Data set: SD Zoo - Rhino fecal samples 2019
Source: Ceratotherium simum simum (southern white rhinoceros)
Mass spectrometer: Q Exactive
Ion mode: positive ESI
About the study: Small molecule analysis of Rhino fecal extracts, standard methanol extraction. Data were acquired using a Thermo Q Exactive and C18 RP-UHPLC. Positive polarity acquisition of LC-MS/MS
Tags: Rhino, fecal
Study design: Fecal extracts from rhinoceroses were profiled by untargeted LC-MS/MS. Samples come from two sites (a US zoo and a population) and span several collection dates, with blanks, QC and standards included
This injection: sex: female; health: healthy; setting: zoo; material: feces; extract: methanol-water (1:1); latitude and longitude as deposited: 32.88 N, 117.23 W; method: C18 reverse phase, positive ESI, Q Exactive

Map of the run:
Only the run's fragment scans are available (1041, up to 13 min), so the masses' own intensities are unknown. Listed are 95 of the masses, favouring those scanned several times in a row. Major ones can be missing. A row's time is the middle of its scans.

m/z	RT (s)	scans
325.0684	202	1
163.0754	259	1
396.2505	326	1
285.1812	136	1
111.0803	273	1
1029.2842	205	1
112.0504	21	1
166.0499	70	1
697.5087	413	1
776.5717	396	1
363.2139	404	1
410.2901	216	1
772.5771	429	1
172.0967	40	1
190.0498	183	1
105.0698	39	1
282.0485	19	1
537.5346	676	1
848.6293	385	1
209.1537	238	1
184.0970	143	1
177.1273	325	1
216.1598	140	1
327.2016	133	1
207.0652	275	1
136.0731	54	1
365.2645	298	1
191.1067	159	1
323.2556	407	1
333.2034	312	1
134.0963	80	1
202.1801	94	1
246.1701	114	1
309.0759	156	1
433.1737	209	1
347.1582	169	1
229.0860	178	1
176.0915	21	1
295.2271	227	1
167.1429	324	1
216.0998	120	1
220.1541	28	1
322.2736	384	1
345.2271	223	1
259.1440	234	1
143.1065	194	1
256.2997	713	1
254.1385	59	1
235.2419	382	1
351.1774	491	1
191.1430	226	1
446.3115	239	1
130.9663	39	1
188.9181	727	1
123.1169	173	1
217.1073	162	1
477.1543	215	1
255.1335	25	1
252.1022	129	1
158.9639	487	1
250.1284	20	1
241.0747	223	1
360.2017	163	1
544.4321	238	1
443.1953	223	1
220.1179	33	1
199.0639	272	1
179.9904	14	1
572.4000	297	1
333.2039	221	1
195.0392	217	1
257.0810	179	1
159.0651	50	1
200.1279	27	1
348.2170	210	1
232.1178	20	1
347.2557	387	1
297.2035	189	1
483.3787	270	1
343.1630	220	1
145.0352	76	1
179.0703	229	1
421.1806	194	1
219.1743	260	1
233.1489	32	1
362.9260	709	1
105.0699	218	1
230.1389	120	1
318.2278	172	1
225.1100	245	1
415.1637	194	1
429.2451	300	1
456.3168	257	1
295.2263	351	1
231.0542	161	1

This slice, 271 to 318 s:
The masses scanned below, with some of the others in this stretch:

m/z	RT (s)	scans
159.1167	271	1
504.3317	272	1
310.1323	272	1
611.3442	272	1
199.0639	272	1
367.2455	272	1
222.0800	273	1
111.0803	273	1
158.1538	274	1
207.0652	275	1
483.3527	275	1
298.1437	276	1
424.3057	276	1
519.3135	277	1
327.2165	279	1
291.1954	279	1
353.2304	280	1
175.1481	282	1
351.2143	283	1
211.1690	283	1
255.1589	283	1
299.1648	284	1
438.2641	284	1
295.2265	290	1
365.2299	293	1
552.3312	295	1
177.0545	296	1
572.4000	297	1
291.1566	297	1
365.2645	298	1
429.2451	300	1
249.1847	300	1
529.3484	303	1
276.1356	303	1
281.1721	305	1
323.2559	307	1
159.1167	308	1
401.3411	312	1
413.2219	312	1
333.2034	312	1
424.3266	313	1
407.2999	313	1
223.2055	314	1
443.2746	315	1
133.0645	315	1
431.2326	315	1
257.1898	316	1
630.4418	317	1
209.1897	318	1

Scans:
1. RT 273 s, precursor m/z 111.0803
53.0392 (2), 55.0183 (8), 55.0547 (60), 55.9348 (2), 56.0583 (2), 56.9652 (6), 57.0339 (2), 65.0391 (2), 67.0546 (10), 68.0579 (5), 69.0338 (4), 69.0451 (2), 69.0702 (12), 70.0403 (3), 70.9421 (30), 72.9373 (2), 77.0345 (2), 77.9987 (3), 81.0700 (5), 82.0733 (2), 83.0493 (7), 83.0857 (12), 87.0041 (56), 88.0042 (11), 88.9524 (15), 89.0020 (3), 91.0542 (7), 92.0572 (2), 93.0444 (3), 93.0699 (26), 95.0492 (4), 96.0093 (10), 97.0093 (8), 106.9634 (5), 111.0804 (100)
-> Ion formula C7H11O+; adduct and structure open.

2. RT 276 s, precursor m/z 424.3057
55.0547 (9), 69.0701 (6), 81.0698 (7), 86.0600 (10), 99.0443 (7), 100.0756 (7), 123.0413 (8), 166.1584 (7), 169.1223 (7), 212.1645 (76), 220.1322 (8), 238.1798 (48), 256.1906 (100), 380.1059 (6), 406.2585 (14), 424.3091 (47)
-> Ion formula probably C24H42NO5+. Estimated probability 0.66.
Peaks:
424.3091 precursor
256.1906 C14H26NO3+
238.1798 C14H24NO2+
212.1645 C12H22NO2+
169.1223 C10H17O2+
166.1584 C11H20N+
100.0756 C5H10NO+
99.0443 C5H7O2+
86.0600 C4H8NO+
81.0698 C6H9+
69.0701 C5H9+
55.0547 C4H7+

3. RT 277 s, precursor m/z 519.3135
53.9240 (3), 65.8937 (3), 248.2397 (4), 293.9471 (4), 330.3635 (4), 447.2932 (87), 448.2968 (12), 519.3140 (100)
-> [M+Na]+ of C24H48O10; best candidate, uncertain: CCCCCCCOCCOCCOCCOCCOCCOCCOCCOCCC(=O)O. This scan alone may not settle the call. Estimated probability 0.58.
Chance of each structure for C24H48O10 [M+Na]+:
CCCCCCCOCCOCCOCCOCCOCCOCCOCCOCCC(=O)O: 0.58
not listed: 0.42
Peaks:
519.3140 precursor
447.2932 C21H44NaO8+

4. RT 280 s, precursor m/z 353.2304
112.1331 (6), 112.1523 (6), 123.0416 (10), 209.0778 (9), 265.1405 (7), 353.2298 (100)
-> Ion formula probably C18H34NaO5+. Estimated probability 0.54.
Peaks:
353.2298 precursor
265.1405 C13H22NaO4+
209.0778 C9H14NaO4+
123.0416 C5H8NaO2+

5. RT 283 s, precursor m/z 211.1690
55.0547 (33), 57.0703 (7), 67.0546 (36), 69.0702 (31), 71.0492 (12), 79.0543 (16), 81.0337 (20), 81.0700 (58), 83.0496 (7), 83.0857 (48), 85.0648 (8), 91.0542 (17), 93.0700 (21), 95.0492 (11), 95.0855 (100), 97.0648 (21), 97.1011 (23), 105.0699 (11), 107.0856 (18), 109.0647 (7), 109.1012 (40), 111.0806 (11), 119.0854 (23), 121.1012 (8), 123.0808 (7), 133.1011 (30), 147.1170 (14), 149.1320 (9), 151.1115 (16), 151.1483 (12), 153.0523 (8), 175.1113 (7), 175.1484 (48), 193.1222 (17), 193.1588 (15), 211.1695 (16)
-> Probably FA 13:1;O, C13H24O3, as [M+H-H2O]+. Estimated probability 0.73.
Peaks:
211.1695 precursor
193.1588 C13H21O+
175.1484 C13H19+
151.1483 C11H19+
151.1115 C10H15O+
149.1320 C11H17+
147.1170 C11H15+
133.1011 C10H13+
123.0808 C8H11O+
121.1012 C9H13+
111.0806 C7H11O+
109.1012 C8H13+
109.0647 C7H9O+
107.0856 C8H11+
105.0699 C8H9+
97.1011 C7H13+
97.0648 C6H9O+
95.0855 C7H11+
95.0492 C6H7O+
93.0700 C7H9+
91.0542 C7H7+
85.0648 C5H9O+
83.0857 C6H11+
83.0496 C5H7O+
81.0700 C6H9+
81.0337 C5H5O+
79.0543 C6H7+
71.0492 C4H7O+
69.0702 C5H9+
67.0546 C5H7+
57.0703 C4H9+
55.0547 C4H7+

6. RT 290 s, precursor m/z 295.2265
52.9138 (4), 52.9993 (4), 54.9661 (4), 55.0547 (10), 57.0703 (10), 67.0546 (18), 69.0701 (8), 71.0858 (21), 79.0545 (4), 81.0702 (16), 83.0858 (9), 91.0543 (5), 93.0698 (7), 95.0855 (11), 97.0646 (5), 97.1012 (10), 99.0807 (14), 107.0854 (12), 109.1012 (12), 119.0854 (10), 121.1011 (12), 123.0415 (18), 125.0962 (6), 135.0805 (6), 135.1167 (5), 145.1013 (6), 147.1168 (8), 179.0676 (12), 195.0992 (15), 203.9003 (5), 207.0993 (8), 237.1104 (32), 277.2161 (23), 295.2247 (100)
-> Losses from the precursor: H2O to 277.2161. Low-mass fragments fit 147.1168 C11H15+, 135.1167 C10H15+, 135.0805 C9H11O+, 125.0962 C8H13O+, 121.1011 C9H13+, 119.0854 C9H11+, 109.1012 C8H13+, 107.0854 C8H11+, 99.0807 C6H11O+, 97.1012 C7H13+, 97.0646 C6H9O+, 95.0855 C7H11+, 93.0698 C7H9+, 91.0543 C7H7+, 83.0858 C6H11+, 81.0702 C6H9+, 79.0545 C6H7+, 71.0858 C5H11+, 69.0701 C5H9+, 67.0546 C5H7+, 57.0703 C4H9+, 55.0547 C4H7+. Commonly read as 91.0543 (benzyl or tropylium), though other structures fit. Formula: undetermined. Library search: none.

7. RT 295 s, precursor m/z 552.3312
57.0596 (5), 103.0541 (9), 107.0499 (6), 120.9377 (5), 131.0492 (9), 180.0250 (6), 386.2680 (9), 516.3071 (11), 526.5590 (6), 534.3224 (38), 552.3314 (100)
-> Ion formula probably C33H46NO6+. This scan alone may not settle the call. Estimated probability 0.69.
Chance of each structure for C33H45NO6 [M+H]+:
COc1cc2c(cc1O)C(CCCO)C#CC(C(O)CCC1CCC3C(CNC4CC(=O)CCC43)C1)C(=O)CC2: 0.09
COc1cc2c(cc1O)C(CCCO)C#CC1(CCC(CCC3CNC4CC(=O)CCC4C3)CC1O)C(=O)CC2: 0.04
not listed: 0.87
Peaks:
552.3314 precursor
534.3224 C33H44NO5+
386.2680 C24H36NO3+
131.0492 C9H7O+
107.0499 C7H7O+
103.0541 C8H7+

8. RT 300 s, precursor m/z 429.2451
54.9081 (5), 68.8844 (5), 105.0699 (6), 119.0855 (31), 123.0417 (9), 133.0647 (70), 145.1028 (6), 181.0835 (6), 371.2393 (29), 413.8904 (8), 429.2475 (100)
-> Low-mass fragments fit 119.0855 C9H11+, 105.0699 C8H9+. Ranked ion formulas (unconfirmed): C20H38NaO8+, score 0.16. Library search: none.

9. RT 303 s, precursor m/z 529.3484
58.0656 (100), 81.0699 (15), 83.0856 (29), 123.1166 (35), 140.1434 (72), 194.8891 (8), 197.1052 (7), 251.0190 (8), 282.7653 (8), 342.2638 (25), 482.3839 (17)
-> Low-mass fragments fit 140.1434 C9H18N+, 123.1166 C9H15+, 83.0856 C6H11+, 81.0699 C6H9+, 58.0656 C3H8N+. Ranked ion formulas (unconfirmed): C27H49N2O8+, score 0.48. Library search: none.

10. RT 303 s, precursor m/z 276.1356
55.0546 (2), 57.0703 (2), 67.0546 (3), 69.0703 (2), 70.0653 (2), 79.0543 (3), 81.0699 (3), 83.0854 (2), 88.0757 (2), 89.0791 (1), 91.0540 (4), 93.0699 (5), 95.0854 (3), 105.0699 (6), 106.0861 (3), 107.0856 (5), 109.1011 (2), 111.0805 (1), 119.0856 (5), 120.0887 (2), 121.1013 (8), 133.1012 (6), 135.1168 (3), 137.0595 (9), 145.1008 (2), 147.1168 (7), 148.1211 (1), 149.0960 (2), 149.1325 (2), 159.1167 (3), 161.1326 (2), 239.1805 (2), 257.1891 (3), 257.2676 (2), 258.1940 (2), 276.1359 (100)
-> Ion C17H19NNaO+, likely [M+Na]+ of C17H19NO; structure open. Estimated probability 0.91. Likely class: Fatty Acyls. Another ion of the same compound would help confirm this.
Peaks:
276.1359 precursor
161.1326 C12H17+
159.1167 C12H15+
149.1325 C11H17+
149.0960 C10H13O+
147.1168 C11H15+
145.1008 C11H13+
135.1168 C10H15+
133.1012 C10H13+
121.1013 C9H13+
119.0856 C9H11+
111.0805 C7H11O+
109.1011 C8H13+
107.0856 C8H11+
105.0699 C8H9+
95.0854 C7H11+
93.0699 C7H9+
91.0540 C7H7+
88.0757 C4H10NO+
83.0854 C6H11+
81.0699 C6H9+
79.0543 C6H7+
70.0653 C4H8N+
69.0703 C5H9+
67.0546 C5H7+
57.0703 C4H9+
55.0546 C4H7+

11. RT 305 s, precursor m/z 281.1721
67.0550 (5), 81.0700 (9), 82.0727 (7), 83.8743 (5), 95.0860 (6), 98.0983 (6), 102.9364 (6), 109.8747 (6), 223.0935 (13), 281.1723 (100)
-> Ion C14H26NaO4+, likely [M+Na]+ of C14H26O4; structure open. Estimated probability 0.74.
Chance of each structure for C14H26O4 [M+Na]+:
Tetradecanedioic acid, O=C(O)CCCCCCCCCCCCC(=O)O: 0.38
not listed: 0.62
Peaks:
281.1723 precursor
223.0935 C10H16NaO4+
95.0860 C7H11+
81.0700 C6H9+
67.0550 C5H7+

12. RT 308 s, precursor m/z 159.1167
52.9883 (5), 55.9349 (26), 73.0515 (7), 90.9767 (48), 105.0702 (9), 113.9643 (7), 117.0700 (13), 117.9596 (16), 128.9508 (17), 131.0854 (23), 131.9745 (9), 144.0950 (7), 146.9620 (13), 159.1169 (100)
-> Ion formula C12H15+; adduct and structure open. This scan alone may not settle the call.

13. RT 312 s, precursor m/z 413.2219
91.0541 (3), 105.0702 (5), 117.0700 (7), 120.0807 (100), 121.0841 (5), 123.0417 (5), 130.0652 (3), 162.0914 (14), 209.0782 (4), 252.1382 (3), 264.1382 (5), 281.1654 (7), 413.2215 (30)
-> Ion C27H29N2O2+, likely [M+H]+ of C27H28N2O2; structure open. Estimated probability 0.71.
Peaks:
413.2215 precursor
281.1654 C18H21N2O+
264.1382 C18H18NO+
162.0914 C10H12NO+
120.0807 C8H10N+
117.0700 C9H9+
105.0702 C8H9+

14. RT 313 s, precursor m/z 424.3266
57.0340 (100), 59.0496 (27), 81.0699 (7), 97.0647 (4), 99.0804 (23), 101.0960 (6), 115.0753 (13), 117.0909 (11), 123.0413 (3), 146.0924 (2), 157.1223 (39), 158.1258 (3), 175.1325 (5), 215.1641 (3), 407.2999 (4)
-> [M+NH4]+ of C21H42O7; best candidate, uncertain: C=CCOCC(C)OCC(C)OCC(C)OCC(C)OCC(C)OCC(C)O. Estimated probability 0.61. Likely class: Organooxygen compounds.
Chance of each structure for C21H42O7 [M+NH4]+:
C=CCOCC(C)OCC(C)OCC(C)OCC(C)OCC(C)OCC(C)O: 0.61
C=CCOC(C)COC(C)COC(C)COC(C)COC(C)COC(C)CO (in silico): 0.03
not listed: 0.36
Peaks:
175.1325 C9H19O3+
157.1223 C9H17O2+
117.0909 C6H13O2+
115.0753 C6H11O2+
101.0960 C6H13O+
99.0804 C6H11O+
97.0647 C6H9O+
81.0699 C6H9+
59.0496 C3H7O+
57.0340 C3H5O+

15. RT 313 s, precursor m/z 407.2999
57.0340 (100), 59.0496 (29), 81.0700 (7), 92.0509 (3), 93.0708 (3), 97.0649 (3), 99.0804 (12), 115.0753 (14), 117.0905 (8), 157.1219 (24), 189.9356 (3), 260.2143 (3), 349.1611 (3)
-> Elutes with scan 14, and together they fit one molecule, C21H42O7, as [M+NH4]+ there and [M+H]+ here. [M+H]+ of C21H42O7; best candidate, uncertain: C=CCOCC(C)OCC(C)OCC(C)OCC(C)OCC(C)OCC(C)O. Estimated probability 0.54. Likely class: Organooxygen compounds.
Chance of each structure for C21H42O7 [M+H]+:
C=CCOCC(C)OCC(C)OCC(C)OCC(C)OCC(C)OCC(C)O: 0.54
not listed: 0.46
Peaks:
157.1219 C9H17O2+
117.0905 C6H13O2+
115.0753 C6H11O2+
99.0804 C6H11O+
81.0700 C6H9+
59.0496 C3H7O+
57.0340 C3H5O+

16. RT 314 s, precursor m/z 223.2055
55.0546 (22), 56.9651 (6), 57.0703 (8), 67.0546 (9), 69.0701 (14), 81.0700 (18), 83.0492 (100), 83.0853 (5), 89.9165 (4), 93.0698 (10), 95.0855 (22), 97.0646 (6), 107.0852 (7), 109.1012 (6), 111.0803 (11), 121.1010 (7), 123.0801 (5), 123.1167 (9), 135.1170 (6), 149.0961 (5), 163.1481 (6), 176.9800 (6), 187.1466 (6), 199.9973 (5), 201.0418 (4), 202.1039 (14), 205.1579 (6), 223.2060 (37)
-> Ion formula C15H27O+; adduct and structure open. Estimated probability 1.00.
Peaks:
223.2060 precursor
163.1481 C12H19+
135.1170 C10H15+
123.1167 C9H15+
123.0801 C8H11O+
121.1010 C9H13+
111.0803 C7H11O+
109.1012 C8H13+
107.0852 C8H11+
97.0646 C6H9O+
95.0855 C7H11+
93.0698 C7H9+
83.0853 C6H11+
83.0492 C5H7O+
81.0700 C6H9+
69.0701 C5H9+
67.0546 C5H7+
57.0703 C4H9+
55.0546 C4H7+

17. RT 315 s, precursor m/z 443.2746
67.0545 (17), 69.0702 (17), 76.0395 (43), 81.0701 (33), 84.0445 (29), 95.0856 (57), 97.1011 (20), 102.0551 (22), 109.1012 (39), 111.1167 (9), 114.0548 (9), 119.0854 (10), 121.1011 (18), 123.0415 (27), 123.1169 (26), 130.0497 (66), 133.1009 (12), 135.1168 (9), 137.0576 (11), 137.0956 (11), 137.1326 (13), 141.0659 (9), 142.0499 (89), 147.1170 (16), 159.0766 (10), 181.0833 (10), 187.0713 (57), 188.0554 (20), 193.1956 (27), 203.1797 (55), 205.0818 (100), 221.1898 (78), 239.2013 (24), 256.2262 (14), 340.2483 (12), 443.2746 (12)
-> Ion C22H39N2O7+, likely [M+H]+ of C22H38N2O7; structure open. Estimated probability 0.90.
Peaks:
443.2746 precursor
340.2483 C19H34NO4+
239.2013 C15H27O2+
221.1898 C15H25O+
205.0818 C7H13N2O5+
203.1797 C15H23+
193.1956 C14H25+
188.0554 C7H10NO5+
187.0713 C7H11N2O4+
159.0766 C6H11N2O3+
147.1170 C11H15+
142.0499 C6H8NO3+
141.0659 C6H9N2O2+
137.1326 C10H17+
137.0956 C9H13O+
135.1168 C10H15+
133.1009 C10H13+
130.0497 C5H8NO3+
123.1169 C9H15+
121.1011 C9H13+
119.0854 C9H11+
114.0548 C5H8NO2+
111.1167 C8H15+
109.1012 C8H13+
102.0551 C4H8NO2+
97.1011 C7H13+
95.0856 C7H11+
84.0445 C4H6NO+
81.0701 C6H9+
76.0395 C2H6NO2+
69.0702 C5H9+
67.0545 C5H7+

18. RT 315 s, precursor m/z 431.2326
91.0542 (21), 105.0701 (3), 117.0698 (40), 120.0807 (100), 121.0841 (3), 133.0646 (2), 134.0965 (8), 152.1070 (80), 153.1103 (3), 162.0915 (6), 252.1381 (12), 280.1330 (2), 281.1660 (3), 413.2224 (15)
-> Ion C27H31N2O3+, likely [M+H]+ of C27H30N2O3; structure open. Estimated probability 0.99.
Chance of each structure for C27H30N2O3 [M+H]+:
O=C(CCc1ccccc1)NC(Cc1ccccc1)C(=O)NC(CO)Cc1ccccc1 (in silico): 0.23
not listed: 0.77
Peaks:
413.2224 C27H29N2O2+
252.1381 C17H18NO+
162.0915 C10H12NO+
152.1070 C9H14NO+
134.0965 C9H12N+
120.0807 C8H10N+
117.0698 C9H9+
91.0542 C7H7+

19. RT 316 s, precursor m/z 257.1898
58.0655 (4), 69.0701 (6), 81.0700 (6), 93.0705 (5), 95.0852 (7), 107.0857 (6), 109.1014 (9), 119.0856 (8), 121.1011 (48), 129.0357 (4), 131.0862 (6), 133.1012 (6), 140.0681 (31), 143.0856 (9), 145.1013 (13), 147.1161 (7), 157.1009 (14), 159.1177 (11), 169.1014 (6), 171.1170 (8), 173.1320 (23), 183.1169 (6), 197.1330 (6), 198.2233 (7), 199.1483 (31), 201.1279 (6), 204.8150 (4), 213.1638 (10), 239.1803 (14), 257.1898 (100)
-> Ion formula C18H25O+; adduct and structure open. Estimated probability 1.00. Likely class: Prenol lipids.
Chance of each structure for C18H26O2 [M+H-H2O]+:
CC(=O)C=CC=C(C)C=CC1=C(C)C(O)CCC1(C)C: 0.15
CC(=O)C=CC=C(C)C=CC1C(C)=CC(O)CC1(C)C: 0.11
not listed: 0.74
Peaks:
257.1898 precursor
239.1803 C18H23+
213.1638 C16H21+
201.1279 C14H17O+
199.1483 C15H19+
197.1330 C15H17+
183.1169 C14H15+
173.1320 C13H17+
171.1170 C13H15+
169.1014 C13H13+
159.1177 C12H15+
157.1009 C12H13+
147.1161 C11H15+
145.1013 C11H13+
143.0856 C11H11+
133.1012 C10H13+
131.0862 C10H11+
121.1011 C9H13+
119.0856 C9H11+
109.1014 C8H13+
107.0857 C8H11+
95.0852 C7H11+
93.0705 C7H9+
81.0700 C6H9+
69.0701 C5H9+

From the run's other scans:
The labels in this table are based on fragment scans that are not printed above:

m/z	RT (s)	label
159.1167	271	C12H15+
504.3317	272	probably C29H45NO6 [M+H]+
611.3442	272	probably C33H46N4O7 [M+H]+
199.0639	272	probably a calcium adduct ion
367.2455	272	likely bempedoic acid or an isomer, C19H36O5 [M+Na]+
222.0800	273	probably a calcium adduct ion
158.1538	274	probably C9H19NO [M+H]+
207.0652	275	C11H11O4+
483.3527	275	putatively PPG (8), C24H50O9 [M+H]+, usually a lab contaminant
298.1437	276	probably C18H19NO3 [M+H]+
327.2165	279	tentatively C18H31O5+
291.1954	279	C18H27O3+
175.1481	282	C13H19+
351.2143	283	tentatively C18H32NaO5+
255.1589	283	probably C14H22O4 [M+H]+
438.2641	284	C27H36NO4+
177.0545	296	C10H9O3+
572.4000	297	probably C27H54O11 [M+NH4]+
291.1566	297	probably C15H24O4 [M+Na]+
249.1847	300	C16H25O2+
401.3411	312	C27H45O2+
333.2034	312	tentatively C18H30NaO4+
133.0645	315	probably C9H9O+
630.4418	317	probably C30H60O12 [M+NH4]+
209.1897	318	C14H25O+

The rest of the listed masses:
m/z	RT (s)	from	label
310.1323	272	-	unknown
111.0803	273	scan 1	probably C7H11O+
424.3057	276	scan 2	tentatively C24H42NO5+
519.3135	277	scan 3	tentatively CCCCCCCOCCOCCOCCOCCOCCOCCOCCOCCC(=O)O, C24H48O10 [M+Na]+, usually a lab contaminant
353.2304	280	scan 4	tentatively C18H34NaO5+
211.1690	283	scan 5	likely FA 13:1;O, C13H24O3 [M+H-H2O]+
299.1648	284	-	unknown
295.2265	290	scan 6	unknown
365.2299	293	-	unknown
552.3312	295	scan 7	tentatively C33H46NO6+
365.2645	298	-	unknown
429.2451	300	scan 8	unknown
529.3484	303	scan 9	unknown
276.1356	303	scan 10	probably C17H19NO [M+Na]+
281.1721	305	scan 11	probably C14H26O4 [M+Na]+
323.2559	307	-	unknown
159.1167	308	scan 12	probably C12H15+
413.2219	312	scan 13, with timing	probably [M+H-H2O]+ of the molecule that gives 431.2326 (C27H30N2O3)
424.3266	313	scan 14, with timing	probably [M+NH4]+ of the molecule that gives 407.2999 (tentatively C=CCOCC(C)OCC(C)OCC(C)OCC(C)OCC(C)OCC(C)O), usually a lab contaminant
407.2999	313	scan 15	tentatively C=CCOCC(C)OCC(C)OCC(C)OCC(C)OCC(C)OCC(C)O, C21H42O7 [M+H]+, usually a lab contaminant
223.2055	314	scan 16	C15H27O+
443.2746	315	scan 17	probably C22H38N2O7 [M+H]+
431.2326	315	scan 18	probably C27H30N2O3 [M+H]+
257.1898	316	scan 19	C18H25O+

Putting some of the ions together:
- At 313 s, 2 masses probably come from one molecule, tentatively C=CCOCC(C)OCC(C)OCC(C)OCC(C)OCC(C)OCC(C)O (C21H42O7), usually a lab contaminant: 407.2999 [M+H]+ and 424.3266 [M+NH4]+.
- At 315 s, 2 masses probably come from one molecule, C27H30N2O3: 431.2326 [M+H]+ and 413.2219 [M+H-H2O]+.